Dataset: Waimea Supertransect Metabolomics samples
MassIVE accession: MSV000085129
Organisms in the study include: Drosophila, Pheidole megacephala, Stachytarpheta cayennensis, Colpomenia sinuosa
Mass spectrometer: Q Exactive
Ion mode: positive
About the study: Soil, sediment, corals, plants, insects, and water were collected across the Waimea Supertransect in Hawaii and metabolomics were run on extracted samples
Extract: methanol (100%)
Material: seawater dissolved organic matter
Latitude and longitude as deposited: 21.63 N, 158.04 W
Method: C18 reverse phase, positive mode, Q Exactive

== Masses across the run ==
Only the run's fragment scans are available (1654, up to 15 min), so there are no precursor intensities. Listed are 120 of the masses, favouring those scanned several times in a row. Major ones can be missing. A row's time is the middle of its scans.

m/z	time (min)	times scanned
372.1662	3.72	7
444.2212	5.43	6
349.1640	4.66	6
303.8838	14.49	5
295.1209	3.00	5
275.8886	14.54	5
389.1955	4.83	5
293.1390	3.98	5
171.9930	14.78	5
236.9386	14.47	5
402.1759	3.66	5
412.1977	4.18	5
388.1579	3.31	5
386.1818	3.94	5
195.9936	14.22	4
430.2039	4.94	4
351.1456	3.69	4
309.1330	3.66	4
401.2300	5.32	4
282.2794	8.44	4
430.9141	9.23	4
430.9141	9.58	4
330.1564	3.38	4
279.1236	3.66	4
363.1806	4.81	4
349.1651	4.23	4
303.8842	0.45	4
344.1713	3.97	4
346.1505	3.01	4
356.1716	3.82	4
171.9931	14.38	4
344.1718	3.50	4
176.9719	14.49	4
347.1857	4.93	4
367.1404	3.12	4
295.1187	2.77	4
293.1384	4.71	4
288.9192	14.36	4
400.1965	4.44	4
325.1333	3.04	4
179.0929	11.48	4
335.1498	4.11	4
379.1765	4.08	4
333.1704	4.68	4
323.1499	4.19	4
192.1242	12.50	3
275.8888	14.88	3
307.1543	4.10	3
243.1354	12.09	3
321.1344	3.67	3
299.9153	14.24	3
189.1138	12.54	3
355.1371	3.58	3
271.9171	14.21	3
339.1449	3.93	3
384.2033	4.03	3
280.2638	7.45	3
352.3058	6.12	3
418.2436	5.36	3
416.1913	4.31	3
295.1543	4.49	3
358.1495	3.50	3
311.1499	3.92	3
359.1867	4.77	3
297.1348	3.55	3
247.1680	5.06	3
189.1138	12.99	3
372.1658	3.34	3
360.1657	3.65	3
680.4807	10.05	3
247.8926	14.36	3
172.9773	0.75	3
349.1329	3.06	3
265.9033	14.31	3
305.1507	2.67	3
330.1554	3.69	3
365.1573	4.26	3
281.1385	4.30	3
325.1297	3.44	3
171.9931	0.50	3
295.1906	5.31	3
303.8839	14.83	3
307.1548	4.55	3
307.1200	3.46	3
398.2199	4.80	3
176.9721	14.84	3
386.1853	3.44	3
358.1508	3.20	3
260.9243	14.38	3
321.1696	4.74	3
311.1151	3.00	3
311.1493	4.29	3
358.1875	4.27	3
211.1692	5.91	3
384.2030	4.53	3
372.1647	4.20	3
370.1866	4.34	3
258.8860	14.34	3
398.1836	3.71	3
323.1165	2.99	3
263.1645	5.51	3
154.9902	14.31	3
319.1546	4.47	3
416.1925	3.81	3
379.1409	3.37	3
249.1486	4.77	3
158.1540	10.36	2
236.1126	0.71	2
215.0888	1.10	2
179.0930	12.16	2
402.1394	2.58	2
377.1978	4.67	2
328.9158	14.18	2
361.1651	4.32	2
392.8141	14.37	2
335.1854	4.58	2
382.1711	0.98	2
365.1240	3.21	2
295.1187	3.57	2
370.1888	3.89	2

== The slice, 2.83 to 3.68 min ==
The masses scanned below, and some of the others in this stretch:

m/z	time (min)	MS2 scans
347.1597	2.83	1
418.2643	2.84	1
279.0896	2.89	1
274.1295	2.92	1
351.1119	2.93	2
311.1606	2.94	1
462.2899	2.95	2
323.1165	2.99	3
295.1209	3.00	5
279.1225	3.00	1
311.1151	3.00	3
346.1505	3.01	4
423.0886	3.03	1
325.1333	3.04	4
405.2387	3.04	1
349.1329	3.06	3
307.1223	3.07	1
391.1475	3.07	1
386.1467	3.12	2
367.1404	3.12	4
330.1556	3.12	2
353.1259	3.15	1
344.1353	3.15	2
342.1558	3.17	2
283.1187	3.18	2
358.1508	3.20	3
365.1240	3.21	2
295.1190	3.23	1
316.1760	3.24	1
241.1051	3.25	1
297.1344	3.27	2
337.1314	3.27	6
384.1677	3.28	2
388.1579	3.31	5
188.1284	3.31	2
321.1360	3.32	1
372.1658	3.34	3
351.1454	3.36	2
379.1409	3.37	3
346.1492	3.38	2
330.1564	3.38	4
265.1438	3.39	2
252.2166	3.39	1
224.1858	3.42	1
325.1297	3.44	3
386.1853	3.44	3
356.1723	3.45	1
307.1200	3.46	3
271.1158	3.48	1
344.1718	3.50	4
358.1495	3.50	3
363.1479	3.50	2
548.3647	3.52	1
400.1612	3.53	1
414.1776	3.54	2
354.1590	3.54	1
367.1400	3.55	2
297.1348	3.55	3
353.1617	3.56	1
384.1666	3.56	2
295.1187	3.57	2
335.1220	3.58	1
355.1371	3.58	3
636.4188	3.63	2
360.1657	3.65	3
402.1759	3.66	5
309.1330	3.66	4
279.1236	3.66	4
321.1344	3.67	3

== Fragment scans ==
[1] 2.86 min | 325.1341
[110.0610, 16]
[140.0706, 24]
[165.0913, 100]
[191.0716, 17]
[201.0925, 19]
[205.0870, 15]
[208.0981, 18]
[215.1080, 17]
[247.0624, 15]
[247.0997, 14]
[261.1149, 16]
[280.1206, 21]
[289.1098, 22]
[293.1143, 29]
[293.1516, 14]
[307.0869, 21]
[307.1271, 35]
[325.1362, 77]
Candidate ion formulas, none certain: C19H18FN2O2+ 0.80. Top candidate: [M+H]+ of C19H17FN2O2. If C19H18FN2O2+: peaks explained: 307.1271 C19H16FN2O+, 215.1080 C14H15O2+, 201.0925 C13H13O2+, 165.0913 C10H13O2+, 140.0706 C7H10NO2+. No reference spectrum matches.

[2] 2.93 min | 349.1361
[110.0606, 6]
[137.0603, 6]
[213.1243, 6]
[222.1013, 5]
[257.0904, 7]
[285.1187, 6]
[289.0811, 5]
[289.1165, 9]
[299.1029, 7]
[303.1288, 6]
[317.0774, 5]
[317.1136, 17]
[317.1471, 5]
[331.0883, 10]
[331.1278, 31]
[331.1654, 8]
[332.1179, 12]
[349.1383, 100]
Mass differences fit H2O to 331.1278, C2H4O2 to 289.1165. No confident formula. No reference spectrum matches.

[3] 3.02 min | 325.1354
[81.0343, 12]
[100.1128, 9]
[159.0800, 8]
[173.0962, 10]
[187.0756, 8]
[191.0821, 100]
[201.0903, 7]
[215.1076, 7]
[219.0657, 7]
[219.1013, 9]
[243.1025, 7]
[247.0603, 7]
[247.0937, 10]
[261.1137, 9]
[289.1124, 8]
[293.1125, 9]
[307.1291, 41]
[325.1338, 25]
Likely calcium adduct ion: CaC10H27N3O4S+. (p = 0.59)

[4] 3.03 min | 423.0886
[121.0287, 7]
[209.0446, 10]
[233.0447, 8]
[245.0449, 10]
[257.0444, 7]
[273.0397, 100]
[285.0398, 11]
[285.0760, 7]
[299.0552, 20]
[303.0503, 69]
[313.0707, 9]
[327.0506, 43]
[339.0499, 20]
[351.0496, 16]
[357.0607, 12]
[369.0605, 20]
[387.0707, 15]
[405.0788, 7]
Candidate ion formulas, none certain: C23H19O6S+ 0.31; C17H20NaO11+ 0.23. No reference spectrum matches.

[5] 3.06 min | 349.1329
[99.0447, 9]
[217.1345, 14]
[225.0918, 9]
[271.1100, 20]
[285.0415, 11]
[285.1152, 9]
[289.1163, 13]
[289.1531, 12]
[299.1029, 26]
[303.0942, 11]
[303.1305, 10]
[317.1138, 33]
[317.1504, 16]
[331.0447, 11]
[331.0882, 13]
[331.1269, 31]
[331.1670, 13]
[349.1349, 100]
Low-mass fragments fit 99.0447 C5H7O2+. No confident formula. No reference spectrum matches.

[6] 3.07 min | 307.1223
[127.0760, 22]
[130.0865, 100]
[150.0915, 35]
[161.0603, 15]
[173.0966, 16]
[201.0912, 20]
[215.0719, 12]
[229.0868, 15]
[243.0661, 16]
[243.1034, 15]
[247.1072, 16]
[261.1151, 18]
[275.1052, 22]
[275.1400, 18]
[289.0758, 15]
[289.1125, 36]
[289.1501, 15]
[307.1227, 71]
Mass differences fit H2O to 289.1125. Candidate ion formulas, none certain: C14H19N4O2S+ 0.30; C16H20ClN2O2+ 0.12. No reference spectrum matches.

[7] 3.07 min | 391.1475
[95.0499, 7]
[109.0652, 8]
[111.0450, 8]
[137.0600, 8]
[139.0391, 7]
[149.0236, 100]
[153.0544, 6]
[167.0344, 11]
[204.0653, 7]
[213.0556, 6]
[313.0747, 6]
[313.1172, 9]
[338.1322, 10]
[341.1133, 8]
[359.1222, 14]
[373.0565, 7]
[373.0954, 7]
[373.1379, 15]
Mass differences fit H2O to 373.1379, CH4O to 359.1222. Candidate ion formulas, none certain: C20H21F2N2O4+ 0.55. Top candidate: [M+H]+ of C20H20F2N2O4. If C20H21F2N2O4+: assigned product ions: 373.1379 C20H19F2N2O3+, 359.1222 C19H17F2N2O3+, 313.1172 C18H15F2N2O+, 204.0653 C11H10NO3+, 167.0344 C8H7O4+, 153.0544 C8H9O3+, 149.0236 C8H5O3+, 139.0391 C7H7O3+, 137.0600 C8H9O2+, 109.0652 C7H9O+. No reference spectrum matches.

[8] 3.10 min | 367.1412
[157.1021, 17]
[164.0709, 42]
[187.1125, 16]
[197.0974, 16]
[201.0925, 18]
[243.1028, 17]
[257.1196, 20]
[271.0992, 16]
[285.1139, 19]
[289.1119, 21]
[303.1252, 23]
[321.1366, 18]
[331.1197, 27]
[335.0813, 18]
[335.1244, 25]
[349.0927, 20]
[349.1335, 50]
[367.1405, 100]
Likely calcium adduct ion: CaC18H26NO3Na+. (p = 0.51)

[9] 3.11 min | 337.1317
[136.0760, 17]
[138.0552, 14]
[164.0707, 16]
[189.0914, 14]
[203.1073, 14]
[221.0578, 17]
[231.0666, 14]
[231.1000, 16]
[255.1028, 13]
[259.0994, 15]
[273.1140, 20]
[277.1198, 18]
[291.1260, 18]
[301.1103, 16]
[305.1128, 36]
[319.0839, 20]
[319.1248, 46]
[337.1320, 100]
Mass differences fit 2 H2O to 301.1103, CH2O2 to 291.1260. No confident formula. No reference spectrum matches.

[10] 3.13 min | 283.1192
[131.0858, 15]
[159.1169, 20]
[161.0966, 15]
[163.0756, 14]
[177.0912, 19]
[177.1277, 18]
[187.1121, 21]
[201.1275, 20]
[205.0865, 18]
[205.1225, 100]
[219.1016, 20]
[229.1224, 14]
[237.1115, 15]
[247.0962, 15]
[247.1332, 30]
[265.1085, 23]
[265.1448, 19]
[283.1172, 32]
Best ion formula, uncertain: C14H19O6+. (p = 0.76).
Peak formulas, by exact mass:
283.1172: C14H19O6+ (precursor)
265.1085: C14H17O5+ loss of H2O
247.0962: C14H15O4+ loss of 2 H2O
219.1016: C13H15O3+ loss of CH2O2 + H2O
205.1225: C13H17O2+ loss of CH2O4
205.0865: C12H13O3+ loss of C2H6O3
187.1121: C13H15O+ loss of CH4O5
177.1277: C12H17O+ loss of C2H2O5
177.0912: C11H13O2+ loss of C3H6O4
163.0756: C10H11O2+ loss of C4H8O4
161.0966: C11H13O+ loss of C3H6O5
159.1169: C12H15+ loss of C2H4O6
131.0858: C10H11+ loss of C4H8O6

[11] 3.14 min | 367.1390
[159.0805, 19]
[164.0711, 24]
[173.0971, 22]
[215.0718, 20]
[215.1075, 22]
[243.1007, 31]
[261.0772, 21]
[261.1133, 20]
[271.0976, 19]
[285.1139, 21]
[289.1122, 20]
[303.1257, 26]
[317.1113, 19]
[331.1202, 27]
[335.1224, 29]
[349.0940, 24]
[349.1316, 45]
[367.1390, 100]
Ion C18H23O8+, likely [M+H]+ of C18H22O8; structure open. (p = 0.84).
Peak formulas, by exact mass:
367.1390: C18H23O8+ (precursor)
349.1316: C18H21O7+ loss of H2O
331.1202: C18H19O6+ loss of 2 H2O
303.1257: C17H19O5+ loss of CH2O2 + H2O
285.1139: C17H17O4+
271.0976: C16H15O4+
261.1133: C15H17O4+ loss of C3H6O4
261.0772: C14H13O5+ loss of C4H10O3
215.1075: C14H15O2+ loss of C4H8O6
215.0718: C13H11O3+ loss of C5H12O5
173.0971: C12H13O+ loss of C6H10O7
159.0805: C11H11O+
Candidates for C18H22O8 [M+H]+, with the chance of each:
CC(O)C1OC(=O)CC2=C1C(O)C1OC(=O)C3(C)C(O)C4OC4C2(C)C13: 0.12
CC(O)c1oc(=O)cc2c1CC1OC(=O)C3(C)C(O)C(O)C(O)C2(C)C13 (in silico): 0.04
none of these: 0.84

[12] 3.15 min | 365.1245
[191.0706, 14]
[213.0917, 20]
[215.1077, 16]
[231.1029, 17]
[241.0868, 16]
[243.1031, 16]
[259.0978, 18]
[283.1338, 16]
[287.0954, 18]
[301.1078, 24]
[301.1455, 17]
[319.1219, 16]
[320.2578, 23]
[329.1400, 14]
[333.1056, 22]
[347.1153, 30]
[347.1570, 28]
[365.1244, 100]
Best ion formula, uncertain: C18H21O8+. (p = 0.60).
Peak formulas, by exact mass:
365.1244: C18H21O8+ (precursor)
347.1153: C18H19O7+ loss of H2O
301.1078: C17H17O5+ loss of CH2O2 + H2O
259.0978: C15H15O4+ loss of C3H6O4
243.1031: C15H15O3+ loss of C3H6O5
241.0868: C15H13O3+ loss of C3H8O5
231.1029: C14H15O3+ loss of C4H6O5
215.1077: C14H15O2+ loss of C4H6O6
213.0917: C14H13O2+ loss of C4H8O6
191.0706: C11H11O3+ loss of C7H10O5

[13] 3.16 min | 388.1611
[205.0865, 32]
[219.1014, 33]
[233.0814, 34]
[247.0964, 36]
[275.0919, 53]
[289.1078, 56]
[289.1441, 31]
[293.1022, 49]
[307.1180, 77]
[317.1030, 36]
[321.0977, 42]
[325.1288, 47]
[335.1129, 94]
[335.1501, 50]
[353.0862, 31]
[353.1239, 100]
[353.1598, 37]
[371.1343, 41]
Likely metal adduct ion. (p = 0.63)

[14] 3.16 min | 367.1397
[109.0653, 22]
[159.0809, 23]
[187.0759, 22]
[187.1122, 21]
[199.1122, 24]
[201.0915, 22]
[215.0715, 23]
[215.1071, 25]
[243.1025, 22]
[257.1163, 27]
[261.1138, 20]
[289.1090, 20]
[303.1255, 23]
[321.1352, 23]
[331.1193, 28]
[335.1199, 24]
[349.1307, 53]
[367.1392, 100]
Ion C18H23O8+, likely [M+H]+ of C18H22O8; structure open. (p = 0.86).
Peak formulas, by exact mass:
367.1392: C18H23O8+ (precursor)
349.1307: C18H21O7+ loss of H2O
331.1193: C18H19O6+ loss of 2 H2O
321.1352: C17H21O6+ loss of CH2O2
303.1255: C17H19O5+ loss of CH2O2 + H2O
289.1090: C16H17O5+ loss of C2H6O3
261.1138: C15H17O4+ loss of C3H6O4
243.1025: C15H15O3+ loss of C3H8O5
215.1071: C14H15O2+ loss of C4H8O6
215.0715: C13H11O3+ loss of C5H12O5
201.0915: C13H13O2+ loss of C5H10O6
199.1122: C14H15O+ loss of C4H8O7
187.1122: C13H15O+ loss of C5H8O7
187.0759: C12H11O2+ loss of C6H12O6
159.0809: C11H11O+
109.0653: C7H9O+
Candidates for C18H22O8 [M+H]+, with the chance of each:
CC(O)C1OC(=O)CC2=C1C(O)C1OC(=O)C3(C)C(O)C4OC4C2(C)C13: 0.10
CC(O)c1oc(=O)cc2c1CC1OC(=O)C3(C)C(O)C(O)C(O)C2(C)C13 (in silico): 0.04
CC12CCC(O)C3(C)C4=CC(=O)OC(C(O)CO)C45OC5C(OC1=O)C23 (in silico): 0.03
CCC1OC(=O)C=C2C3(C)C(O)C(O)C(O)C4(C)C(=O)OC(C43)C3OC213 (in silico): 0.03
none of these: 0.80

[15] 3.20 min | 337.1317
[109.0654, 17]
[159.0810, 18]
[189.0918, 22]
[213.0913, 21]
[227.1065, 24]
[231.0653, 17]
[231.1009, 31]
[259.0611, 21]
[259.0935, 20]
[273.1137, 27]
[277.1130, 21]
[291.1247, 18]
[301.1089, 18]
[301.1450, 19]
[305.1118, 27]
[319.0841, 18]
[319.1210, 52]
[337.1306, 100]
Mass differences fit H2O to 319.1210. No confident formula. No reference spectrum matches.

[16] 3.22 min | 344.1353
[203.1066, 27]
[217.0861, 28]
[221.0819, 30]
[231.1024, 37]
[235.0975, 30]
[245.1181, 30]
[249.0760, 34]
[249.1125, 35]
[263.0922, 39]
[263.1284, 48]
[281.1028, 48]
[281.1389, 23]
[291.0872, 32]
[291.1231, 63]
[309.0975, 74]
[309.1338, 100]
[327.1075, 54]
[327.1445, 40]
Likely metal adduct ion. (p = 0.56)

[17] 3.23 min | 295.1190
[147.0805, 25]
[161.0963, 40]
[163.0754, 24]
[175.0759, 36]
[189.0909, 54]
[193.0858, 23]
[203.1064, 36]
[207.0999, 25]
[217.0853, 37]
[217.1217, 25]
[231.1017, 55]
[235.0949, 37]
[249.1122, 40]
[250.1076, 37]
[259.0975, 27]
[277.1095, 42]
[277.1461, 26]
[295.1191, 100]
Ion C15H19O6+, likely [M+H]+ of C15H18O6; structure open. (p = 0.90).
Peak formulas, by exact mass:
295.1191: C15H19O6+ (precursor)
277.1095: C15H17O5+ loss of H2O
259.0975: C15H15O4+ loss of 2 H2O
249.1122: C14H17O4+ loss of CH2O2
231.1017: C14H15O3+ loss of CH2O2 + H2O
203.1064: C13H15O2+ loss of C2H4O4
193.0858: C11H13O3+ loss of C4H6O3
189.0909: C12H13O2+ loss of C3H6O4
175.0759: C11H11O2+ loss of C4H8O4
163.0754: C10H11O2+ loss of C5H8O4
161.0963: C11H13O+ loss of C4H6O5
147.0805: C10H11O+ loss of C5H8O5
Candidates for C15H18O6 [M+H]+, with the chance of each:
Merrilactone A, CC12OC3C4(C)C(=O)OCC4(C)C4(CC1O)OC(=O)CC324: 0.10
none of these: 0.90

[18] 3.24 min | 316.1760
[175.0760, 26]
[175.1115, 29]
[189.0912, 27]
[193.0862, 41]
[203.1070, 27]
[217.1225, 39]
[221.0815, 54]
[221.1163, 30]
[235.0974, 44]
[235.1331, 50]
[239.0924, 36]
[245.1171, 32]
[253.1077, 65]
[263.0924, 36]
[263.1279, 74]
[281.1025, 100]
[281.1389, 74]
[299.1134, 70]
Ion C15H26NO6+, likely [M+NH4]+ of C15H22O6; structure open. (p = 0.98).
Peak formulas, by exact mass:
281.1389: C15H21O5+ loss of H2O + NH3
263.1279: C15H19O4+ loss of 2 H2O + NH3
253.1077: C13H17O5+
245.1171: C15H17O3+
239.0924: C12H15O5+
235.1331: C14H19O3+
235.0974: C13H15O4+
221.0815: C12H13O4+
217.1225: C14H17O2+
203.1070: C13H15O2+
189.0912: C12H13O2+
175.1115: C12H15O+

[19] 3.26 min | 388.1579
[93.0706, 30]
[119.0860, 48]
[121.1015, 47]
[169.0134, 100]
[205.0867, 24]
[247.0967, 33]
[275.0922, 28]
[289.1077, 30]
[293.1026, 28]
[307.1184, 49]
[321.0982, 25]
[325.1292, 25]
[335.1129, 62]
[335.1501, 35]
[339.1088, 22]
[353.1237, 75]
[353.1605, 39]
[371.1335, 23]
Likely metal adduct ion. (p = 0.63)

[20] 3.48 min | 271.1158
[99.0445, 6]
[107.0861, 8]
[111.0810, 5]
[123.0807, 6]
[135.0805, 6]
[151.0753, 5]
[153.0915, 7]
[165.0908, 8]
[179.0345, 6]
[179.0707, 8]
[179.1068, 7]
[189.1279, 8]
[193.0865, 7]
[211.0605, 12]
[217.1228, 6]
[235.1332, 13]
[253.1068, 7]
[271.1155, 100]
Mass differences fit H2O to 253.1068. Low-mass fragments fit 107.0861 C8H11+. No confident formula. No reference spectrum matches.

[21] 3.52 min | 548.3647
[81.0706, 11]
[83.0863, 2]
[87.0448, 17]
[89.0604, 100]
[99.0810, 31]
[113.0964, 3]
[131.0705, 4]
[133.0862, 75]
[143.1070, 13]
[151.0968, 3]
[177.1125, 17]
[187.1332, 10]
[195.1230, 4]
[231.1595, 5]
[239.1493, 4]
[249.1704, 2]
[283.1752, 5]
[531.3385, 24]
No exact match. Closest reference: undecaethylene glycol, OCCOCCOCCOCCOCCOCCOCCOCCOCCOCCOCCO ([M+NH4]+ 520.3328), shifted by +28.0313 (+C2H4). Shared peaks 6, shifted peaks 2. Ion C24H54NO12+, neutral C24H50O12. The formula is firmer than the structure.
Peak formulas, by exact mass:
531.3385: C24H51O12+ loss of NH3
249.1704: C12H25O5+
177.1125: C8H17O4+
133.0862: C6H13O3+
131.0705: C6H11O3+
89.0604: C4H9O2+
87.0448: C4H7O2+

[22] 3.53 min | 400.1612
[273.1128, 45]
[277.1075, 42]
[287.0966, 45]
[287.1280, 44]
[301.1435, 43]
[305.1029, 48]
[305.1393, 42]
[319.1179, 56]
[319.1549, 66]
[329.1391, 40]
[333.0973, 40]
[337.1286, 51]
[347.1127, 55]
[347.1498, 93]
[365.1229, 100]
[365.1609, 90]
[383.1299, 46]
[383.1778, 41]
Ion C18H26NO9+, likely [M+NH4]+ of C18H22O9; structure open. (p = 0.97).
Peak formulas, by exact mass:
365.1229: C18H21O8+ loss of H2O + NH3
347.1127: C18H19O7+ loss of 2 H2O + NH3
337.1286: C17H21O7+ loss of CH5NO2
333.0973: C17H17O7+
319.1179: C17H19O6+
305.1393: C17H21O5+ loss of CH5NO4
305.1029: C16H17O6+
287.1280: C17H19O4+
277.1075: C15H17O5+ loss of C3H9NO4
273.1128: C16H17O4+

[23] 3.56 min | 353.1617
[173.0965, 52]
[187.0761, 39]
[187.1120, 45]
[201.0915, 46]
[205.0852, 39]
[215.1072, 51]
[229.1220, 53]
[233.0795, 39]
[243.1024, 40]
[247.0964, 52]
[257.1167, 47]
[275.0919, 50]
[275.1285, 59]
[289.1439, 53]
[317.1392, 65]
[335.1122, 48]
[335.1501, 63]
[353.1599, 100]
Ion C18H25O7+, likely [M+H]+ of C18H24O7; structure open. (p = 0.90).
Peak formulas, by exact mass:
353.1599: C18H25O7+ (precursor)
335.1501: C18H23O6+ loss of H2O
317.1392: C18H21O5+ loss of 2 H2O
289.1439: C17H21O4+ loss of CH2O2 + H2O
275.1285: C16H19O4+ loss of C2H6O3
275.0919: C15H15O5+
257.1167: C16H17O3+
247.0964: C14H15O4+ loss of C4H10O3
243.1024: C15H15O3+
229.1220: C15H17O2+ loss of C3H8O5
215.1072: C14H15O2+ loss of C4H10O5
201.0915: C13H13O2+ loss of C5H12O5
187.1120: C13H15O+ loss of C5H10O6
187.0761: C12H11O2+ loss of C6H14O5
173.0965: C12H13O+ loss of C6H12O6

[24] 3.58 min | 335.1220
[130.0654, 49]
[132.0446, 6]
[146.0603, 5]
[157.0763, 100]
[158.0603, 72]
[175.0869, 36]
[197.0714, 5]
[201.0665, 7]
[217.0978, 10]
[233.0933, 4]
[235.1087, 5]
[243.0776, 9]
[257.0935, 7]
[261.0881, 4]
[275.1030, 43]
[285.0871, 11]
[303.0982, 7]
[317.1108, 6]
Likely calcium adduct ion: CaC8H24N4O6Na+. (p = 0.54)

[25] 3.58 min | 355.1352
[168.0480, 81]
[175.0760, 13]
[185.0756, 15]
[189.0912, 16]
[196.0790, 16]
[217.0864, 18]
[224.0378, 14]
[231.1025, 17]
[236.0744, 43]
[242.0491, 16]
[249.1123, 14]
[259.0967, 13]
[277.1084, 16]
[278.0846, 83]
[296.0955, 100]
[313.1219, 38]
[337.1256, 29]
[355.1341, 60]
Mass differences fit H2O to 337.1256. No confident formula. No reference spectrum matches.

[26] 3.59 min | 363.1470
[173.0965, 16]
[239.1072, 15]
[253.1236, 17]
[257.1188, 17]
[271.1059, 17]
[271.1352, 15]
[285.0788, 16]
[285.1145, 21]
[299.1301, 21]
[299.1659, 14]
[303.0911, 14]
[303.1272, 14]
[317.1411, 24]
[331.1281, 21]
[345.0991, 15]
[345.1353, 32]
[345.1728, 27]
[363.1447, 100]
Likely calcium adduct ion: CaC15H30NO4Cl+. (p = 0.64)

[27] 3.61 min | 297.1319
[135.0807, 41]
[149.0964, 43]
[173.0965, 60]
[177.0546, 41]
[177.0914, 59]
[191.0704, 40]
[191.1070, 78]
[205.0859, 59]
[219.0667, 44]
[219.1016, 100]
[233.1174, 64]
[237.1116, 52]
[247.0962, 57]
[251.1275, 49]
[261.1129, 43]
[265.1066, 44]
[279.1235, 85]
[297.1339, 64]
Ion C15H21O6+, likely [M+H]+ of C15H20O6; structure open. (p = 0.91).
Peak formulas, by exact mass:
297.1339: C15H21O6+ (precursor)
279.1235: C15H19O5+ loss of H2O
265.1066: C14H17O5+ loss of CH4O
261.1129: C15H17O4+ loss of 2 H2O
251.1275: C14H19O4+ loss of CH2O2
247.0962: C14H15O4+
237.1116: C13H17O4+ loss of C2H4O2
233.1174: C14H17O3+ loss of CH2O2 + H2O
219.1016: C13H15O3+ loss of C2H6O3
219.0667: C12H11O4+
205.0859: C12H13O3+ loss of C3H8O3
191.1070: C12H15O2+ loss of C3H6O4
191.0704: C11H11O3+ loss of C4H10O3
177.0914: C11H13O2+ loss of C4H8O4
177.0546: C10H9O3+ loss of C5H12O3
173.0965: C12H13O+ loss of C3H8O5
149.0964: C10H13O+ loss of C5H8O5
135.0807: C9H11O+ loss of C6H10O5

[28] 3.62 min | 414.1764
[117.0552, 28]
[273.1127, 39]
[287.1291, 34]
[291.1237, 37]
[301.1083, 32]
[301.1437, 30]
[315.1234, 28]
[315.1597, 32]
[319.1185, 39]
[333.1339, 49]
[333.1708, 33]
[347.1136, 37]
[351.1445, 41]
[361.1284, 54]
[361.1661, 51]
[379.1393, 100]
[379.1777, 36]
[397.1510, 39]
Ion C19H28NO9+, likely [M+NH4]+ of C19H24O9; structure open. (p = 0.96).
Peak formulas, by exact mass:
397.1510: C19H25O9+ loss of NH3
379.1393: C19H23O8+ loss of H2O + NH3
361.1284: C19H21O7+ loss of 2 H2O + NH3
351.1445: C18H23O7+ loss of CH5NO2
347.1136: C18H19O7+
333.1339: C18H21O6+
319.1185: C17H19O6+
315.1234: C18H19O5+
301.1437: C18H21O4+
301.1083: C17H17O5+
291.1237: C16H19O5+ loss of C3H9NO4
287.1291: C17H19O4+
273.1127: C16H17O4+
117.0552: C5H9O3+

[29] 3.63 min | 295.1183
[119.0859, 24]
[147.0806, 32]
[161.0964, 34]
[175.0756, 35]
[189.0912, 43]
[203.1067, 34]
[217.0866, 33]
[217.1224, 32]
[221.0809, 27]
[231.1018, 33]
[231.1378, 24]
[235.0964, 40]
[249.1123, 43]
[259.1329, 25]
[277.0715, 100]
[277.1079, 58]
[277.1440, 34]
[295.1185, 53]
Ion C15H19O6+, likely [M+H]+ of C15H18O6; structure open. (p = 0.84).
Peak formulas, by exact mass:
295.1185: C15H19O6+ (precursor)
277.1079: C15H17O5+ loss of H2O
249.1123: C14H17O4+ loss of CH2O2
235.0964: C13H15O4+ loss of C2H4O2
231.1018: C14H15O3+ loss of CH2O2 + H2O
221.0809: C12H13O4+ loss of C3H6O2
217.1224: C14H17O2+ loss of CH2O4
217.0866: C13H13O3+ loss of C2H6O3
203.1067: C13H15O2+ loss of C2H4O4
189.0912: C12H13O2+ loss of C3H6O4
175.0756: C11H11O2+ loss of C4H8O4
161.0964: C11H13O+ loss of C4H6O5
147.0806: C10H11O+ loss of C5H8O5
119.0859: C9H11+ loss of C6H8O6

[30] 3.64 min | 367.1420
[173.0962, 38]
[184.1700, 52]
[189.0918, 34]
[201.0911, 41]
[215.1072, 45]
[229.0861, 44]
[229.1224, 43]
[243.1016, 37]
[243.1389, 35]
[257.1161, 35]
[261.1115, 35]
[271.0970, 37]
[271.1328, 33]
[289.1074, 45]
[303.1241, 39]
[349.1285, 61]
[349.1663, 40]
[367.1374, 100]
Ion C18H23O8+, likely [M+H]+ of C18H22O8; structure open. (p = 0.79).
Peak formulas, by exact mass:
367.1374: C18H23O8+ (precursor)
349.1285: C18H21O7+ loss of H2O
303.1241: C17H19O5+ loss of CH2O2 + H2O
289.1074: C16H17O5+ loss of C2H6O3
271.1328: C17H19O3+ loss of CH4O5
271.0970: C16H15O4+
261.1115: C15H17O4+ loss of C3H6O4
243.1389: C16H19O2+ loss of C2H4O6
243.1016: C15H15O3+ loss of C3H8O5
229.1224: C15H17O2+ loss of C3H6O6
229.0861: C14H13O3+ loss of C4H10O5
215.1072: C14H15O2+ loss of C4H8O6
201.0911: C13H13O2+ loss of C5H10O6
189.0918: C12H13O2+ loss of C6H10O6
173.0962: C12H13O+ loss of C6H10O7

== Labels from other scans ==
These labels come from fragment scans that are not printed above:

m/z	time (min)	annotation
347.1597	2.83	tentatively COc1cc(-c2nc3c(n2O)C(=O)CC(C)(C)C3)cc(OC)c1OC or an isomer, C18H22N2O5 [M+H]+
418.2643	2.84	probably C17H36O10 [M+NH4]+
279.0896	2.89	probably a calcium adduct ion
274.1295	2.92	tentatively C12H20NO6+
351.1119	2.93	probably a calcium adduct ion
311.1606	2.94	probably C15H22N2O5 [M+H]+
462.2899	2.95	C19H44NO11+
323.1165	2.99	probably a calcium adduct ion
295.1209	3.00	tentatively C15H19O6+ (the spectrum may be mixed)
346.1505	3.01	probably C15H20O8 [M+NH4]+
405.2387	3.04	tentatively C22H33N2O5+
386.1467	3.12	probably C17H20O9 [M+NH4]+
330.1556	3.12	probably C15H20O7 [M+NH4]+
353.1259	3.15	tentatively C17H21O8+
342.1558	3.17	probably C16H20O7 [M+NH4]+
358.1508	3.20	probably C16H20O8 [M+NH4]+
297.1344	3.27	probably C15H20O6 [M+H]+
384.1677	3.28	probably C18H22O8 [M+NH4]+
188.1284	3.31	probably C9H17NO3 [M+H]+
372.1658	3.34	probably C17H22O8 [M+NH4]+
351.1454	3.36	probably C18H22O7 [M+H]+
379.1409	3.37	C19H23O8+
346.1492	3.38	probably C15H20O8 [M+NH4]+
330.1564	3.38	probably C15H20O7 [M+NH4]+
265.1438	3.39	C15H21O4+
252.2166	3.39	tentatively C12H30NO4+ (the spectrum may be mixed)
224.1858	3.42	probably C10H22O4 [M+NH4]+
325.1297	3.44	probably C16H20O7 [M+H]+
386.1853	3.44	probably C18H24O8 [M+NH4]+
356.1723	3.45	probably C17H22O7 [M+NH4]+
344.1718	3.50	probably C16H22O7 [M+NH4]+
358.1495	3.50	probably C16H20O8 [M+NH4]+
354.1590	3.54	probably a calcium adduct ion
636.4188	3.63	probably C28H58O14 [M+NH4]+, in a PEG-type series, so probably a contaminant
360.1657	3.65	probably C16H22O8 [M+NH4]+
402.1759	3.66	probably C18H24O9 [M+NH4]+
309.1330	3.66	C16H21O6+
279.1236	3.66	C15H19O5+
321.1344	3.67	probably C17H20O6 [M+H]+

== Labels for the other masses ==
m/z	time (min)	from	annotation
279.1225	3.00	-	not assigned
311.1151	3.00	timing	probably [M+H-H2O]+ of the molecule that gives 346.1505 (C15H20O8)
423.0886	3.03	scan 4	not assigned
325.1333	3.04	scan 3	probably a calcium adduct ion
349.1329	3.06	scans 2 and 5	not assigned
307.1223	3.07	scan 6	not assigned
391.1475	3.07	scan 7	not assigned
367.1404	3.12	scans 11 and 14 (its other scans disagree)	probably C18H22O8 [M+H]+
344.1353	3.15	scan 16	probably a metal adduct ion
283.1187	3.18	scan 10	tentatively C14H19O6+
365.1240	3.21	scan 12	tentatively C18H21O8+
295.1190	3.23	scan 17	probably C15H18O6 [M+H]+
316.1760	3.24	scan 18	probably C15H22O6 [M+NH4]+
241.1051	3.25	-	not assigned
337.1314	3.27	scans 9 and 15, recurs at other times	not assigned (perhaps background, or a peak's tail)
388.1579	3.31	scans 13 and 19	probably a metal adduct ion
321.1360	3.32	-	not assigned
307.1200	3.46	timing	probably [M+H-H2O]+ of the molecule that gives 325.1297 (C16H20O7)
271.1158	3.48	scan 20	not assigned
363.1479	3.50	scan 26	probably a calcium adduct ion
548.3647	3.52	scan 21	probably C24H50O12 [M+NH4]+, in a PEG-type series, so probably a contaminant
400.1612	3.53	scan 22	probably C18H22O9 [M+NH4]+
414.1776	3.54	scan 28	probably C19H24O9 [M+NH4]+
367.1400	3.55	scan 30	probably C18H22O8 [M+H]+
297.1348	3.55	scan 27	probably C15H20O6 [M+H]+
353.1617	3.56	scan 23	probably C18H24O7 [M+H]+
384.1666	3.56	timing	probably [M+NH4]+ of the molecule that gives 367.1400 (C18H22O8)
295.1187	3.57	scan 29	probably C15H18O6 [M+H]+
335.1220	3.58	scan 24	probably a calcium adduct ion
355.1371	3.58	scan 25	not assigned

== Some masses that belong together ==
- At 3.01 min, 2 masses probably come from one molecule, C15H20O8: 346.1505 [M+NH4]+ and 311.1151 [M+H-H2O]+.
- At 3.44 min, 2 masses probably come from one molecule, C16H20O7: 325.1297 [M+H]+ and 307.1200 [M+H-H2O]+.
- At 3.55 min, 2 masses probably come from one molecule, C18H22O8: 367.1400 [M+H]+ and 384.1666 [M+NH4]+.